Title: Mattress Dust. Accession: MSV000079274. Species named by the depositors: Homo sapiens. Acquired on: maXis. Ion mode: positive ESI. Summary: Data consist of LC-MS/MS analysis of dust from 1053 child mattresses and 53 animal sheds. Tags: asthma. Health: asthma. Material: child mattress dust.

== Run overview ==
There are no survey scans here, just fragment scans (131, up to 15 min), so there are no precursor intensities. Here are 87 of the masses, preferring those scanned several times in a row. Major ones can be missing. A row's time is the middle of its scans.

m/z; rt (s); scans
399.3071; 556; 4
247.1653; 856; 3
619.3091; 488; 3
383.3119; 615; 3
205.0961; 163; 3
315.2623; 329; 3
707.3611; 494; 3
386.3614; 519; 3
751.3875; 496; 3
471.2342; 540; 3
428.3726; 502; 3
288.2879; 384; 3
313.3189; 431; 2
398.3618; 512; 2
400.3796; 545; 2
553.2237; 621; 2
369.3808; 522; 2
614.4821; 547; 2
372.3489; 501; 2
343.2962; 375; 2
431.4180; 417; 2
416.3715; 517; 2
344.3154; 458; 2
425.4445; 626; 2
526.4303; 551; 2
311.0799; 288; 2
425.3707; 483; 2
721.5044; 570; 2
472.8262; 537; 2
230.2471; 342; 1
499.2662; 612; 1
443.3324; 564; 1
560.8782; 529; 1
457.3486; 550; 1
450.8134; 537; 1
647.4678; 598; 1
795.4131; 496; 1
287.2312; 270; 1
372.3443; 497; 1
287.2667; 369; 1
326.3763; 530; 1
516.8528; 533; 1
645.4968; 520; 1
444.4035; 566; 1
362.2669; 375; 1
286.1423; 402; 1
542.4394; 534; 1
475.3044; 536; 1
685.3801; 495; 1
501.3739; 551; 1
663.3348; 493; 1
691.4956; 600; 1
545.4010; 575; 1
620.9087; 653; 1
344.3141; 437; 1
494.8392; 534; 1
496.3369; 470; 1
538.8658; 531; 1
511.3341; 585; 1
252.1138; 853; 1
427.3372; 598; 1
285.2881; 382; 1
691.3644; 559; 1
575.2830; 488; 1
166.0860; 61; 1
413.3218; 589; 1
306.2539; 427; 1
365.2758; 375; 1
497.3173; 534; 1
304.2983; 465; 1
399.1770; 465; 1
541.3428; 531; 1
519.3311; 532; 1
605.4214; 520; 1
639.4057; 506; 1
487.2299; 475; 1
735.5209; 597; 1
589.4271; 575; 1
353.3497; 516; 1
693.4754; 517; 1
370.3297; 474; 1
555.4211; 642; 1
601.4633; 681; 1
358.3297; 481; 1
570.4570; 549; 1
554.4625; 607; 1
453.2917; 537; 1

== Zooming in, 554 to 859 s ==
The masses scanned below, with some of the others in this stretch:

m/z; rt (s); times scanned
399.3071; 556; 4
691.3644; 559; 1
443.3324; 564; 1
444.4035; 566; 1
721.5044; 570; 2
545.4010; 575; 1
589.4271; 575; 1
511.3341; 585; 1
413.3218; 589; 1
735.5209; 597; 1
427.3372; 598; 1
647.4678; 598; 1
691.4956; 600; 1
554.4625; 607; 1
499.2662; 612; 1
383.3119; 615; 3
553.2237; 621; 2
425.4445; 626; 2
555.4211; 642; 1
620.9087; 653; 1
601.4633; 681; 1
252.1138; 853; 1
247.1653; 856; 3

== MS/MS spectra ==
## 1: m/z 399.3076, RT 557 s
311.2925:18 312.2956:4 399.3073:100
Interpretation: [M+Na]+ of C21H44O5; a weak lead is 2-[2-[2-(2-tridecan-7-yloxyethoxy)ethoxy]ethoxy]ethanol, CCCCCCC(CCCCCC)OCCOCCOCCOCCO or something close to it. This ion alone may not settle the call.
Peaks: m/z 399.3073 C21H44NaO5+ precursor; m/z 311.2925 C20H39O2+

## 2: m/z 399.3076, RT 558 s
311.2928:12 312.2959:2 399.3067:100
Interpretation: [M+Na]+ of C21H44O5; a weak lead is 2-[2-[2-(2-tridecan-7-yloxyethoxy)ethoxy]ethoxy]ethanol, CCCCCCC(CCCCCC)OCCOCCOCCOCCO or something close to it. This ion alone may not settle the call.
Peaks: m/z 399.3067 C21H44NaO5+ precursor; m/z 311.2928 C20H39O2+

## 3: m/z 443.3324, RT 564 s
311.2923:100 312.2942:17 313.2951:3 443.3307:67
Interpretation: Likely formula C23H48O6 ([M+Na]+, ion C23H48NaO6+). Class: Organooxygen compounds. This ion alone may not settle the call.
Peaks: m/z 443.3307 C23H48NaO6+ precursor; m/z 311.2923 C20H39O2+

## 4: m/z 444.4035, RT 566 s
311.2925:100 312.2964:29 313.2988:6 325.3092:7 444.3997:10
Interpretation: Best ion formula, uncertain: C26H54NO4+.
Peaks: m/z 444.3997 C26H54NO4+ precursor; m/z 325.3092 C21H41O2+; m/z 311.2925 C20H39O2+
Possible structures for C26H54NO4 [M]+ (probability): CCCCCCCCCCCCCCCCCC(=O)OCC[N+](C)(C)CCOCCO (in silico) (11%); other (89%)

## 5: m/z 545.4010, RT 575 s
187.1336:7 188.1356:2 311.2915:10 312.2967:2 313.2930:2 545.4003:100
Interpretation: [M+Na]+ of C28H58O8; a weak lead is CCCCCCCCCCCCCCOCCOCCOCCOCCOCCOCCOCCO or something close to it. A better scan would help confirm this.
Peaks: m/z 545.4003 C28H58NaO8+ precursor; m/z 311.2915 C20H39O2+; m/z 187.1336 C10H19O3+

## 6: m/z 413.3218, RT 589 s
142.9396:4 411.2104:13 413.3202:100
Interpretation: The ion is C22H46NaO5+. This ion alone may not settle the call.

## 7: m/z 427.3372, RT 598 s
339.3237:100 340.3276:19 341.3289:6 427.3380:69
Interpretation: [M+Na]+ of C23H48O5; a weak lead is 2-[2-[2-(2-pentadecoxyethoxy)ethoxy]ethoxy]ethanol, CCCCCCCCCCCCCCCOCCOCCOCCOCCO or something close to it. This ion alone may not settle the call.
Peaks: m/z 427.3380 C23H48NaO5+ precursor; m/z 339.3237 C22H43O2+

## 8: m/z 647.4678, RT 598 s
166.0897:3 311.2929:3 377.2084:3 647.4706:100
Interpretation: Best ion formula, uncertain: C33H68NaO10+. A better scan would help confirm this.

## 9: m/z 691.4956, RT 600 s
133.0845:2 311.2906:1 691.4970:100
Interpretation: Likely formula C35H72O11 ([M+Na]+, ion C35H72NaO11+). A better scan would help confirm this.
Peaks: m/z 691.4970 C35H72NaO11+ precursor; m/z 311.2906 C20H39O2+; m/z 133.0845 C6H13O3+
Possible structures for C35H72O11 [M+Na]+ (probability): CCCCCCCCCCCCCCCOCCOCCOCCOCCOCCOCCOCCOCCOCCOCCO (32%); CCCCCCCCCCCCCOCCOCCOCCOCCOCCOCCOCCOCCOCCOCCOCC (6%); CCCCCCCCCCCCOCC(C)OCC(C)OCC(C)OCCOCCOCCOCCOCCOCCOCCO (3%); other (59%)

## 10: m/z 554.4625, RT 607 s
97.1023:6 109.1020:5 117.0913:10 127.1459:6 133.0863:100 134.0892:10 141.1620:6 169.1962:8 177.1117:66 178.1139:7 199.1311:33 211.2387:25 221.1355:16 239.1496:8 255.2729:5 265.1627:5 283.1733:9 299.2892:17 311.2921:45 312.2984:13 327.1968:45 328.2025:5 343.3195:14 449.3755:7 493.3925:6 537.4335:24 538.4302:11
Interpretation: [M+NH4]+ of C29H60O8; a weak lead is CCCCCCCCCCCCCCCOCCOCCOCCOCCOCCOCCOCCO or something close to it. Class: Organooxygen compounds.
Peaks: m/z 538.4302 C28H60NO8+ (loss of CH4); m/z 537.4335 C29H61O8+ (loss of NH3); m/z 283.1733 C12H27O7+; m/z 265.1627 C12H25O6+; m/z 239.1496 C10H23O6+; m/z 199.1311 C11H19O3+; m/z 169.1962 C12H25+; m/z 141.1620 C10H21+; m/z 117.0913 C6H13O2+; m/z 109.1020 C8H13+; m/z 97.1023 C7H13+

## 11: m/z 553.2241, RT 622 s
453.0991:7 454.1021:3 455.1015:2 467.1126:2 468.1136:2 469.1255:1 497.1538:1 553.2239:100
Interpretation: Likely formula C34H33ClN2O3 ([M+H]+, ion C34H34ClN2O3+).
Peaks: m/z 553.2239 C34H34ClN2O3+ precursor; m/z 469.1255 C28H22ClN2O3+ (loss of C6H12); m/z 467.1126 C28H20ClN2O3+ (loss of C6H14); m/z 453.0991 C27H18ClN2O3+
Possible structures for C34H33ClN2O3 [M+H]+ (probability): CCCCN(CCCC)c1ccc2c(c1)Oc1ccc(Nc3ccccc3Cl)cc1C21OC(=O)c2ccccc21 (22%); CCCCN(CCCC)c1ccc2c(c1)Oc1cc(Cl)c(Nc3ccccc3)cc1C21OC(=O)c2ccccc21 (7%); CCCCCCN(CC)c1ccc2c(c1)Oc1ccc(Nc3ccccc3Cl)cc1C21OC(=O)c2ccccc21 (4%); CCCCN(CCCC)c1ccc2c(c1)Oc1ccc(Nc3cccc(Cl)c3)cc1C21OC(=O)c2ccccc21 (4%); CCCCN(CCCC)c1ccc2c(c1)Oc1ccc(Nc3ccc(Cl)cc3)cc1C21OC(=O)c2ccccc21 (4%); other (59%)

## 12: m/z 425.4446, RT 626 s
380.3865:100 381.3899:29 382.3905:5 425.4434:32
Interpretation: [M+H]+ of C27H56N2O; a weak lead is N-[3-(dimethylamino)propyl]docosanamide, CCCCCCCCCCCCCCCCCCCCCC(=O)NCCCN(C)C or something close to it.
Peaks: m/z 425.4434 C27H57N2O+ precursor; m/z 380.3865 C25H50NO+ (loss of C2H7N)

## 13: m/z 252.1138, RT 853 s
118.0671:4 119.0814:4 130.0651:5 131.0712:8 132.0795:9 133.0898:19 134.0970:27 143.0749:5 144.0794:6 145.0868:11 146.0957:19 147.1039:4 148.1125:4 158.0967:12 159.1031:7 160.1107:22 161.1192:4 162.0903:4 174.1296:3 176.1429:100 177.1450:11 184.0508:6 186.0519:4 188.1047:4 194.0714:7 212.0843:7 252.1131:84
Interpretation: Tentative formulas, best first: C14H19ClNO+ 0.34.

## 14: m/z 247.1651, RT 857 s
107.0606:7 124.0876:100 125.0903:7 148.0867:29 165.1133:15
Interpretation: Best ion formula, uncertain: C12H19N6+.
Peaks: m/z 165.1133 C8H13N4+ (loss of C4H6N2); m/z 148.0867 C8H10N3+ (loss of C4H9N3); m/z 124.0876 C6H10N3+; m/z 107.0606 C6H7N2+

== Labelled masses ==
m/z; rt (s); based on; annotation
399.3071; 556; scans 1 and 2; tentatively 2-[2-[2-(2-tridecan-7-yloxyethoxy)ethoxy]ethoxy]ethanol or an isomer, C21H44O5 [M+Na]+, usually a lab contaminant
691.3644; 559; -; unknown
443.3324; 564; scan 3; probably C23H48O6 [M+Na]+
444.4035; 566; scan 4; tentatively C26H54NO4+
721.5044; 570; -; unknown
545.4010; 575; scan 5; tentatively CCCCCCCCCCCCCCOCCOCCOCCOCCOCCOCCOCCO or an isomer, C28H58O8 [M+Na]+, usually a lab contaminant
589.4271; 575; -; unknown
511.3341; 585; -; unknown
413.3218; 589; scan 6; probably C22H46NaO5+
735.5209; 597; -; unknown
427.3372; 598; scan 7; tentatively 2-[2-[2-(2-pentadecoxyethoxy)ethoxy]ethoxy]ethanol or an isomer, C23H48O5 [M+Na]+, usually a lab contaminant
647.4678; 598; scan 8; tentatively C33H68NaO10+
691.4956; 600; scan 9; probably C35H72O11 [M+Na]+
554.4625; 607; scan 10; tentatively CCCCCCCCCCCCCCCOCCOCCOCCOCCOCCOCCOCCO or an isomer, C29H60O8 [M+NH4]+, usually a lab contaminant
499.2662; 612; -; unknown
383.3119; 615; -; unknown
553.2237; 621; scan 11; probably C34H33ClN2O3 [M+H]+
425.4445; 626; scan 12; tentatively N-[3-(dimethylamino)propyl]docosanamide or an isomer, C27H56N2O [M+H]+, usually a lab contaminant
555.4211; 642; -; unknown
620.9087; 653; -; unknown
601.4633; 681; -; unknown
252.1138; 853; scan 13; unknown
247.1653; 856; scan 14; tentatively C12H19N6+